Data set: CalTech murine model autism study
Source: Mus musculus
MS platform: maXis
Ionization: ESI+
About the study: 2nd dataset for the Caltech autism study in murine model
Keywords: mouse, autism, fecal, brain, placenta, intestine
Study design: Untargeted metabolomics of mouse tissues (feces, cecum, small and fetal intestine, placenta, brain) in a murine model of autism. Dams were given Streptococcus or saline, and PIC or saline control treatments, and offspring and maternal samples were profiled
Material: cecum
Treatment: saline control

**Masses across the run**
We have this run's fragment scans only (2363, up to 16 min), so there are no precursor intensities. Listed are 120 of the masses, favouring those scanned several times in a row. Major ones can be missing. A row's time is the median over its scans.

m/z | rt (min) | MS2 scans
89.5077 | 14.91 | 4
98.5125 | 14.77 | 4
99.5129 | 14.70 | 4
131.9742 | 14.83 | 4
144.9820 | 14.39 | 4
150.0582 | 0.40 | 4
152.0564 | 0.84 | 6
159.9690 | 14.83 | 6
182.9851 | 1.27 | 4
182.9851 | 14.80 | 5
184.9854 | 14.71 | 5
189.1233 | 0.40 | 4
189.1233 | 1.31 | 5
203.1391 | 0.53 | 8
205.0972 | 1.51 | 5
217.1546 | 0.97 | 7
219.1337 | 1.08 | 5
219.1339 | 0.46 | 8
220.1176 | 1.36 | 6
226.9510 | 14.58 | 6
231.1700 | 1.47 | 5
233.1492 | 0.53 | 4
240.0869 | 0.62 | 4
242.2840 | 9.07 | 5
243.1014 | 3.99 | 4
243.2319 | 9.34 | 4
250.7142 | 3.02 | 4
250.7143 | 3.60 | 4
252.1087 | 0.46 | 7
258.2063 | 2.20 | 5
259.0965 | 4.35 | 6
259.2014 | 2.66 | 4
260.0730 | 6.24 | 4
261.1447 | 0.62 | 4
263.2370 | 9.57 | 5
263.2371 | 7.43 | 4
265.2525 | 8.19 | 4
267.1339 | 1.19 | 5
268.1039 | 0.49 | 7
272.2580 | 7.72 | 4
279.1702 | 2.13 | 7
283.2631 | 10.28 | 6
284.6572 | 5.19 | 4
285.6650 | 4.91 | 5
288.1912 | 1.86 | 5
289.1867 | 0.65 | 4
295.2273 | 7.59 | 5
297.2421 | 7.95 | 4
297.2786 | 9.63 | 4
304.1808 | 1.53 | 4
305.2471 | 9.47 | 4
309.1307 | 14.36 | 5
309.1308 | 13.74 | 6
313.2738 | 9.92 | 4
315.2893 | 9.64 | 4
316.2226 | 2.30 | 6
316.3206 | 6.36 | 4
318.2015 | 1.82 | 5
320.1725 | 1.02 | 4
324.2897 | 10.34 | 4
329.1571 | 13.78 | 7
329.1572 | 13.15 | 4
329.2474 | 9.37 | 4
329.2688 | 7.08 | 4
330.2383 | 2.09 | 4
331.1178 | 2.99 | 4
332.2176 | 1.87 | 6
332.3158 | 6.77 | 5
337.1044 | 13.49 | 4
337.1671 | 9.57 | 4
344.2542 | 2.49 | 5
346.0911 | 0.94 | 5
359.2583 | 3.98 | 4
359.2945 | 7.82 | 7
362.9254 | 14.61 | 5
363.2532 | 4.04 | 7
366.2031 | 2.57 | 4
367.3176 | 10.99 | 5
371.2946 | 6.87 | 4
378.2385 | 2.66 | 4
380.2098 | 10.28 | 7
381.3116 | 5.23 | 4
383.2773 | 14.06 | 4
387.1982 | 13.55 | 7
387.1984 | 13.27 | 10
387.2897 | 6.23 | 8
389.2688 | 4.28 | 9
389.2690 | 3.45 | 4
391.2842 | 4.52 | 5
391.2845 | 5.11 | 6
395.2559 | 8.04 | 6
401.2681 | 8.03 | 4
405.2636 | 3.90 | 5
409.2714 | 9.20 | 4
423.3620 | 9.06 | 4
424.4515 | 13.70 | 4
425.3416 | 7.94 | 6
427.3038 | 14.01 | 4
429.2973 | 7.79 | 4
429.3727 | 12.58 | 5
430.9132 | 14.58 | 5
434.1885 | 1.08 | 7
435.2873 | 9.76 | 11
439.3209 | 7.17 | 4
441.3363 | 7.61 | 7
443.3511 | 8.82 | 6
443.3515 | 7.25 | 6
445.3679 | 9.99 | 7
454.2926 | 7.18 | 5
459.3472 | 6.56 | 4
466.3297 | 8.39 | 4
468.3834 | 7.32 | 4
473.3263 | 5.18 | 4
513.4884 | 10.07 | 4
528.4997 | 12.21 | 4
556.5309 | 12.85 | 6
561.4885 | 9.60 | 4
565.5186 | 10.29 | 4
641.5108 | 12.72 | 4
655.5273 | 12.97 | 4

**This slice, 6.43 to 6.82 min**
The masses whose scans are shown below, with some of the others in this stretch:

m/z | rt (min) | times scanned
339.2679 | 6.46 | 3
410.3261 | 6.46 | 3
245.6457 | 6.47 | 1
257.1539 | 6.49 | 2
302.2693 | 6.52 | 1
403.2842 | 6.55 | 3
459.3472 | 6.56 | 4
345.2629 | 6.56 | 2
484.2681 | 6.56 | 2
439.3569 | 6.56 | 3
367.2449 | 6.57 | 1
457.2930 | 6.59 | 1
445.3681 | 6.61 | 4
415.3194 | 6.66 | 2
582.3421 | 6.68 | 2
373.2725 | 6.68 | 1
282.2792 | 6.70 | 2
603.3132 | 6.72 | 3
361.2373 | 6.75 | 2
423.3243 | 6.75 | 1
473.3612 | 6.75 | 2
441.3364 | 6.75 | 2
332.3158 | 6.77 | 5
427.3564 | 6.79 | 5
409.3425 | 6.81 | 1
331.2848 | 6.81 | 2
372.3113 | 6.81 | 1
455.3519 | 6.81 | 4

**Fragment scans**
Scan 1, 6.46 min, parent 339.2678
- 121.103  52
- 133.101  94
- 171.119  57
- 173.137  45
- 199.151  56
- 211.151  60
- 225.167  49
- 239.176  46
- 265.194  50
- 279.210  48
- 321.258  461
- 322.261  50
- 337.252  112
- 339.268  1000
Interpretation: Peaks explained: 321.258 C24H33+, 265.194 C20H25+, 133.101 C10H13+. Tentative composition C24H35O+.

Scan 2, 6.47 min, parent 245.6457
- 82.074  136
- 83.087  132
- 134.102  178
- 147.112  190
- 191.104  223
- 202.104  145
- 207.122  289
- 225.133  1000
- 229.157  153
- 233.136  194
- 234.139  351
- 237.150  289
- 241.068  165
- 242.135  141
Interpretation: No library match. Formula: undetermined.

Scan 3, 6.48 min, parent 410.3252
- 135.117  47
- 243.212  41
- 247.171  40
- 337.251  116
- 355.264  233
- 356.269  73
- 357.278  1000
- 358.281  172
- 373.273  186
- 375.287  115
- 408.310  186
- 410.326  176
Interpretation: Assigned ions: 357.278 C24H37O2+, 135.117 C10H15+. Likely ChenoDeoxyCholic acid, CC(CCC(=O)O)C1CCC2C3C(O)CC4CC(O)CCC4(C)C3CCC12C or a close isomer (C24H40O4, [M+NH4]+).

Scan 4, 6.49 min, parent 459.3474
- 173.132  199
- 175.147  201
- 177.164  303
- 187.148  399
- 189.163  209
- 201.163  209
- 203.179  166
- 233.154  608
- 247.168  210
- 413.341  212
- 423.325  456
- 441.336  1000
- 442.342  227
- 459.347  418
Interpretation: Fragment formulas: 441.336 C29H45O3+, 423.325 C29H43O2+, 413.341 C28H45O2+, 233.154 C15H21O2+, 187.148 C14H19+, 177.164 C13H21+. C29H47O4+; most likely C29H46O4 as [M+H]+. No structure assigned. Class: Prenol lipids.

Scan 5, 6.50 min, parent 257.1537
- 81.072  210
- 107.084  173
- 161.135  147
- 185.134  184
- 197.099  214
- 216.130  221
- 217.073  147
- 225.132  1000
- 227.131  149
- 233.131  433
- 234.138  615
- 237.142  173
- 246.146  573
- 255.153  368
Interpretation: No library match. Formula: undetermined.

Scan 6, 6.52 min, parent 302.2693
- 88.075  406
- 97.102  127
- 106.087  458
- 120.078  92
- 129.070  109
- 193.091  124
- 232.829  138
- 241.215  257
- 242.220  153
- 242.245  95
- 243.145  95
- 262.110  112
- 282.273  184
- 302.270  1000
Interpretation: Fragment formulas: 241.215 C15H29O2+, 106.087 C4H12NO2+, 88.075 C4H10NO+. Tentative composition C17H36NO3+.

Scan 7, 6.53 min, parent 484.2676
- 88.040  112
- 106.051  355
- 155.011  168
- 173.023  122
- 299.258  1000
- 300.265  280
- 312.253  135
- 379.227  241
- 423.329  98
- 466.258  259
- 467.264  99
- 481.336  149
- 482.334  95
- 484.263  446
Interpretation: Tentatively the lipid LPS 15:0 (C21H42NO9P, [M+H]+). A better scan would help confirm this.

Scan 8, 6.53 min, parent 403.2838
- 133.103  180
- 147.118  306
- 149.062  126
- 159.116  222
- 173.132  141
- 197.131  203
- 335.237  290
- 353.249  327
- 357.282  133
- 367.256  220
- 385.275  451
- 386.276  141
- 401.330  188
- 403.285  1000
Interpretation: Fragment formulas: 385.275 C25H37O3+, 335.237 C24H31O+, 159.116 C12H15+, 147.118 C11H15+. C25H39O4+; most likely C25H38O4 as [M+H]+. No structure assigned.

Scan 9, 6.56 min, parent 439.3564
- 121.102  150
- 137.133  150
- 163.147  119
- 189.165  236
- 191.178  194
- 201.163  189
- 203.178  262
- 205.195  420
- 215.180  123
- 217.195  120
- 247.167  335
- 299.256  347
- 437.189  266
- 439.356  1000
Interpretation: Ion formula C30H47O2+; adduct and structure open. A better scan would help confirm this.

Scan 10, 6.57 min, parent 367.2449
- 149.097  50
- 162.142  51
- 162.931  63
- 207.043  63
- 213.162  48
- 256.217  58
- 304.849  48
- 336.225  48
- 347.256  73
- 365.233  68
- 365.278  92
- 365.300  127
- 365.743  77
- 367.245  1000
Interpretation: Tentative composition C19H36NaO5+. Another ion of the same compound would help confirm this.

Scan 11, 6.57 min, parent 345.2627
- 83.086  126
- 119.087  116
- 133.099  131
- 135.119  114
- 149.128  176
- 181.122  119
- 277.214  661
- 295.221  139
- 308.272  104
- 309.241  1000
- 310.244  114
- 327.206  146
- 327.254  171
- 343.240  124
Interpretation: Tentative composition C19H37O5+.

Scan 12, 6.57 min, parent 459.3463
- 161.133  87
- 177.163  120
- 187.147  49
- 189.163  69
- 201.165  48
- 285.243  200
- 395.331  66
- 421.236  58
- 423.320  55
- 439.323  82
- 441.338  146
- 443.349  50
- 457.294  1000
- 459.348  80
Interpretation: Peaks explained: 395.331 C28H43O+, 285.243 C17H33O3+, 189.163 C14H21+, 187.147 C14H19+, 177.163 C13H21+, 161.133 C12H17+. C29H47O4+; most likely C29H46O4 as [M+H]+. No structure assigned. Much of the strong signal is not assigned to this ion.

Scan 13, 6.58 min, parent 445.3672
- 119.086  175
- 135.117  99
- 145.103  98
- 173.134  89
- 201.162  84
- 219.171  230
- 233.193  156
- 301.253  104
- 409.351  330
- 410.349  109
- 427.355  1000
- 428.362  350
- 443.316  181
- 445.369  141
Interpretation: Tentative composition C29H49O3+. Another ion of the same compound would help confirm this.

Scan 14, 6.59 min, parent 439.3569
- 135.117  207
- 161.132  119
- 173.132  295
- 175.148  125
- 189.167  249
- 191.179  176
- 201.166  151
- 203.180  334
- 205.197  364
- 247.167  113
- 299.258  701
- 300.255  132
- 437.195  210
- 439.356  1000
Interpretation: Ion formula C30H47O2+; adduct and structure open. A better scan would help confirm this.

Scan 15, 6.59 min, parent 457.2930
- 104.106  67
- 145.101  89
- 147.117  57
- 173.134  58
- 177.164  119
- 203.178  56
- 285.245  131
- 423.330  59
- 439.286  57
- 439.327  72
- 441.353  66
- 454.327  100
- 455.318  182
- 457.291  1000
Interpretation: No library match. Formula: undetermined. Low-mass fragments fit 147.117 C11H15+, 145.101 C11H13+.

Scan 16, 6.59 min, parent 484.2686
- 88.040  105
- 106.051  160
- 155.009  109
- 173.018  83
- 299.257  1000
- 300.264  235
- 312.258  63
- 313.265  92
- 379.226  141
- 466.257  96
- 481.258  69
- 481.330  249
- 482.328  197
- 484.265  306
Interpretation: Assigned product ions: 466.257 C21H41NO8P+, 155.009 C3H8O5P+, 88.040 C3H6NO2+. Ion formula C21H43NO9P+; adduct and structure open.

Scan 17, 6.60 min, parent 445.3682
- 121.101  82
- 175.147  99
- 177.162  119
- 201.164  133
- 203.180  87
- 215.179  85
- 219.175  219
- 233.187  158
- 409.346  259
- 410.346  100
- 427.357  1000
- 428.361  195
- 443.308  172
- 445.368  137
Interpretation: Assigned ions: 427.357 C29H47O2+, 409.346 C29H45O+, 219.175 C15H23O+. C29H49O3+; most likely C29H48O3 as [M+H]+. No structure assigned.

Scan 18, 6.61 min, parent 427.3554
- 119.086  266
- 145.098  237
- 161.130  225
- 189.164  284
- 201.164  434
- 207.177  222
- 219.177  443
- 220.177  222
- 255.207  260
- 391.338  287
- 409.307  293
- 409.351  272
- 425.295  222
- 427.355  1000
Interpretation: Tentative composition C29H47O2+. A better scan would help confirm this.

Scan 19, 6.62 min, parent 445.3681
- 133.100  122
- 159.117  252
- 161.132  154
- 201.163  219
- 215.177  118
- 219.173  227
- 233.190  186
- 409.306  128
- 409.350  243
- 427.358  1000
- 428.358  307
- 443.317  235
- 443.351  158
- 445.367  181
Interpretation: Fragment formulas: 427.358 C29H47O2+, 201.163 C15H21+, 159.117 C12H15+. C29H49O3+; most likely C29H48O3 as [M+H]+. No structure assigned.

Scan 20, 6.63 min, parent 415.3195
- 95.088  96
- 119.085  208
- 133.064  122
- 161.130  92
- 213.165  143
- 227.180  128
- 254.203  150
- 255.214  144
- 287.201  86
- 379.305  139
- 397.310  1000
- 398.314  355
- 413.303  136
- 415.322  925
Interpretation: Fragments: 397.310 C27H41O2+, 227.180 C17H23+, 133.064 C9H9O+, 119.085 C9H11+. Ion formula C27H43O3+; adduct and structure open. Class: Steroids and steroid derivatives.

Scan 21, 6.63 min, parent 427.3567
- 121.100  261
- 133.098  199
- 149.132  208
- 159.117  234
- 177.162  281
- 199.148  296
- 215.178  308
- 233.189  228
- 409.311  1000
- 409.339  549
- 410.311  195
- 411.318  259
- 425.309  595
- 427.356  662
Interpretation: Peaks explained: 233.189 C16H25O+, 199.148 C15H19+, 159.117 C12H15+, 149.132 C11H17+. Tentative composition C29H47O2+.

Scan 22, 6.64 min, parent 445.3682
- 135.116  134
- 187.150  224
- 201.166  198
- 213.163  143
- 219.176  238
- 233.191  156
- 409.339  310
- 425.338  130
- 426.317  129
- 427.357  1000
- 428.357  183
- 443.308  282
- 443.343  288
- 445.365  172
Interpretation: Tentative composition C29H49O3+.

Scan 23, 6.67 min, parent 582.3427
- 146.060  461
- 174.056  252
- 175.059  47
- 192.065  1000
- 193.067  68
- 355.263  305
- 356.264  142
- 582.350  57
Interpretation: C34H48NO7+; most likely C34H47NO7 as [M+H]+. No structure assigned. Class: Steroids and steroid derivatives. A better scan would help confirm this.
Structure candidates for C34H47NO7 [M+H]+, most likely first: CC(CCC(=O)O)C1CCC2C3C(O)CC4CC(OC(=O)CC5C(=O)Nc6ccccc65)CCC4(C)C3CC(O)C12C (in silico) (0.15) | none of these (0.85)

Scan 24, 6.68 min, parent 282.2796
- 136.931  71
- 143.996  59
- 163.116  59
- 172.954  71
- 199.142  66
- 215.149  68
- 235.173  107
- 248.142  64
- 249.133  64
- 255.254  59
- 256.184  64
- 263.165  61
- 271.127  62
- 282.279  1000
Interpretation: Tentative composition C18H36NO+. A better scan would help confirm this.

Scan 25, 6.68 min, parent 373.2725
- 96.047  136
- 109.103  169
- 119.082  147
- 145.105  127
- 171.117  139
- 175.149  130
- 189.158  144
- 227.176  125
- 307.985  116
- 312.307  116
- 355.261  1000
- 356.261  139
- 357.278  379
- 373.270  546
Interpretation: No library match. Formula: undetermined. Losses from the precursor: H2O to 355.261.

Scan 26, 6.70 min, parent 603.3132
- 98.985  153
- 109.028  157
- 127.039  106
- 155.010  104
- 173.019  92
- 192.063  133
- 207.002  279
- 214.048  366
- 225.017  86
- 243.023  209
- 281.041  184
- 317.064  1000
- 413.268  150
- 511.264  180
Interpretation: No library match. Formula: undetermined. Low-mass fragments fit 127.039 C6H7O3+, 109.028 C6H5O2+.

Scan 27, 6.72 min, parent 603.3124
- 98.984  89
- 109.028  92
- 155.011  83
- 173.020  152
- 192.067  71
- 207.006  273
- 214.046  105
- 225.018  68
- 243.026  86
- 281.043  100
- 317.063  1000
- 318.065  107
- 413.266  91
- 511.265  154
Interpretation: Tentative composition C29H43N6O8+. The call may need more than this one scan.

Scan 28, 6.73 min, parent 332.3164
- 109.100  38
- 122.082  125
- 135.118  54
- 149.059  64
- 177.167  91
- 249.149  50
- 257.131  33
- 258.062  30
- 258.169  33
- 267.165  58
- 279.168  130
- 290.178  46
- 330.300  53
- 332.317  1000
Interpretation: Tentative composition C19H42NO3+. A better scan would help confirm this.

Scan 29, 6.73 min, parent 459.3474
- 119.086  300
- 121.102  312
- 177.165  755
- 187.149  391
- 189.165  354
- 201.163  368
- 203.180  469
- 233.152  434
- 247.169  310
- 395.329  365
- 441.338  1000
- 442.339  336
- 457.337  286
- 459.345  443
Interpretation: Fragments: 203.180 C15H23+, 187.149 C14H19+. C29H47O4+; most likely C29H46O4 as [M+H]+. No structure assigned. Class: Prenol lipids.

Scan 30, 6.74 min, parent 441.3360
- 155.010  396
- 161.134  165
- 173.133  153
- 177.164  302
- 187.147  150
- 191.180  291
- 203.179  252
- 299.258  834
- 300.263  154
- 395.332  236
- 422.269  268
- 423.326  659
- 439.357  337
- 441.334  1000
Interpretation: Ion formula C29H45O3+; adduct and structure open.

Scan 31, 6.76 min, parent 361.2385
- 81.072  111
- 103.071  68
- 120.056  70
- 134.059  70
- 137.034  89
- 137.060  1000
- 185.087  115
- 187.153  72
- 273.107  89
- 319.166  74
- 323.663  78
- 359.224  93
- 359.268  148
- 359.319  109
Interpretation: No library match. Formula: undetermined. Low-mass fragments fit 137.060 C8H9O2+, 137.034 C6H5N2O2+, 120.056 C6H6N3+.

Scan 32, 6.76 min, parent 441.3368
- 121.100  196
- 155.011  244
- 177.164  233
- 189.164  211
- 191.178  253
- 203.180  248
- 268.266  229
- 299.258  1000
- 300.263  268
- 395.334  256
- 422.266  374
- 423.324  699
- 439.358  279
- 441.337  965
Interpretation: Ion formula C29H45O3+; adduct and structure open.

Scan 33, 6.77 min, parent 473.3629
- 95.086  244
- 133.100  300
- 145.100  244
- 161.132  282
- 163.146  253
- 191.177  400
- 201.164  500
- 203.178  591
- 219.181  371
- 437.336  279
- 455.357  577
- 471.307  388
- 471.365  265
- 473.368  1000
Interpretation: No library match. Formula: undetermined. Low-mass fragments fit 161.132 C12H17+, 95.086 C7H11+.

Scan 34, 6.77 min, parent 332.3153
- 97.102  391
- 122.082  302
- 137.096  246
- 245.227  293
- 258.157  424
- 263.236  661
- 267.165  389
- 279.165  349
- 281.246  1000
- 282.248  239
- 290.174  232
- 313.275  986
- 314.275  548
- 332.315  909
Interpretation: Tentative composition C19H42NO3+. A better scan would help confirm this. Much of the strong signal is not assigned to this ion.

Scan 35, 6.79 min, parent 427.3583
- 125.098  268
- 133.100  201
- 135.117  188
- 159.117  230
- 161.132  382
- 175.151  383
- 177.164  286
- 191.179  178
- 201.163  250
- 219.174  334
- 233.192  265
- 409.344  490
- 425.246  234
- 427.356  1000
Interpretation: Assigned product ions: 219.174 C15H23O+, 201.163 C15H21+, 177.164 C13H21+, 161.132 C12H17+, 159.117 C12H15+, 135.117 C10H15+. C29H47O2+; most likely C29H46O2 as [M+H]+. No structure assigned.

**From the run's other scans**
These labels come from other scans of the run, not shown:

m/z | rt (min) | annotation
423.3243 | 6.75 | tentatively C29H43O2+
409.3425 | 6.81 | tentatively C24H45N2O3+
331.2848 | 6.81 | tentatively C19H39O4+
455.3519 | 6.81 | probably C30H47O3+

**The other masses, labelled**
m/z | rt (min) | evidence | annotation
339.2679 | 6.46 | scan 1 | tentatively C24H35O+
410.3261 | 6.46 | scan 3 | likely ChenoDeoxyCholic acid or an isomer, C24H40O4 [M+NH4]+
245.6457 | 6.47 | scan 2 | unlabelled
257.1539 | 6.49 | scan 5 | unlabelled
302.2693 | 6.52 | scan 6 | tentatively C17H36NO3+
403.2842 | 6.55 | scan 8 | probably C25H38O4 [M+H]+
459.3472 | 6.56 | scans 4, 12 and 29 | probably C29H46O4 [M+H]+
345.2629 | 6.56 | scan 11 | tentatively C19H37O5+
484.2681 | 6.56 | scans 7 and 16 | tentatively LPS 15:0, C21H42NO9P [M+H]+
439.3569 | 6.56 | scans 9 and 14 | probably C30H47O2+
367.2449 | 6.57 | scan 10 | tentatively C19H36NaO5+
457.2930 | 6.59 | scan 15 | unlabelled
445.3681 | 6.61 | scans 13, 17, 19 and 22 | probably C29H48O3 [M+H]+
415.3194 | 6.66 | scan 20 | C27H43O3+
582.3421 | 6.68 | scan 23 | probably C34H47NO7 [M+H]+
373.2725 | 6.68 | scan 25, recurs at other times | unlabelled (perhaps background, or a peak's tail)
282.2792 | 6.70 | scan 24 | tentatively C18H36NO+
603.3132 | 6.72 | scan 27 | tentatively C29H43N6O8+
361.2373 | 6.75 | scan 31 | unlabelled
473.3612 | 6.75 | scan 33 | unlabelled
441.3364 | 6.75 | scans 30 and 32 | C29H45O3+
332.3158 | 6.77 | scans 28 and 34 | tentatively C19H42NO3+
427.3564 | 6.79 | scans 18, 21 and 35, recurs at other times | probably C29H46O2 [M+H]+ (perhaps background, or a peak's tail)
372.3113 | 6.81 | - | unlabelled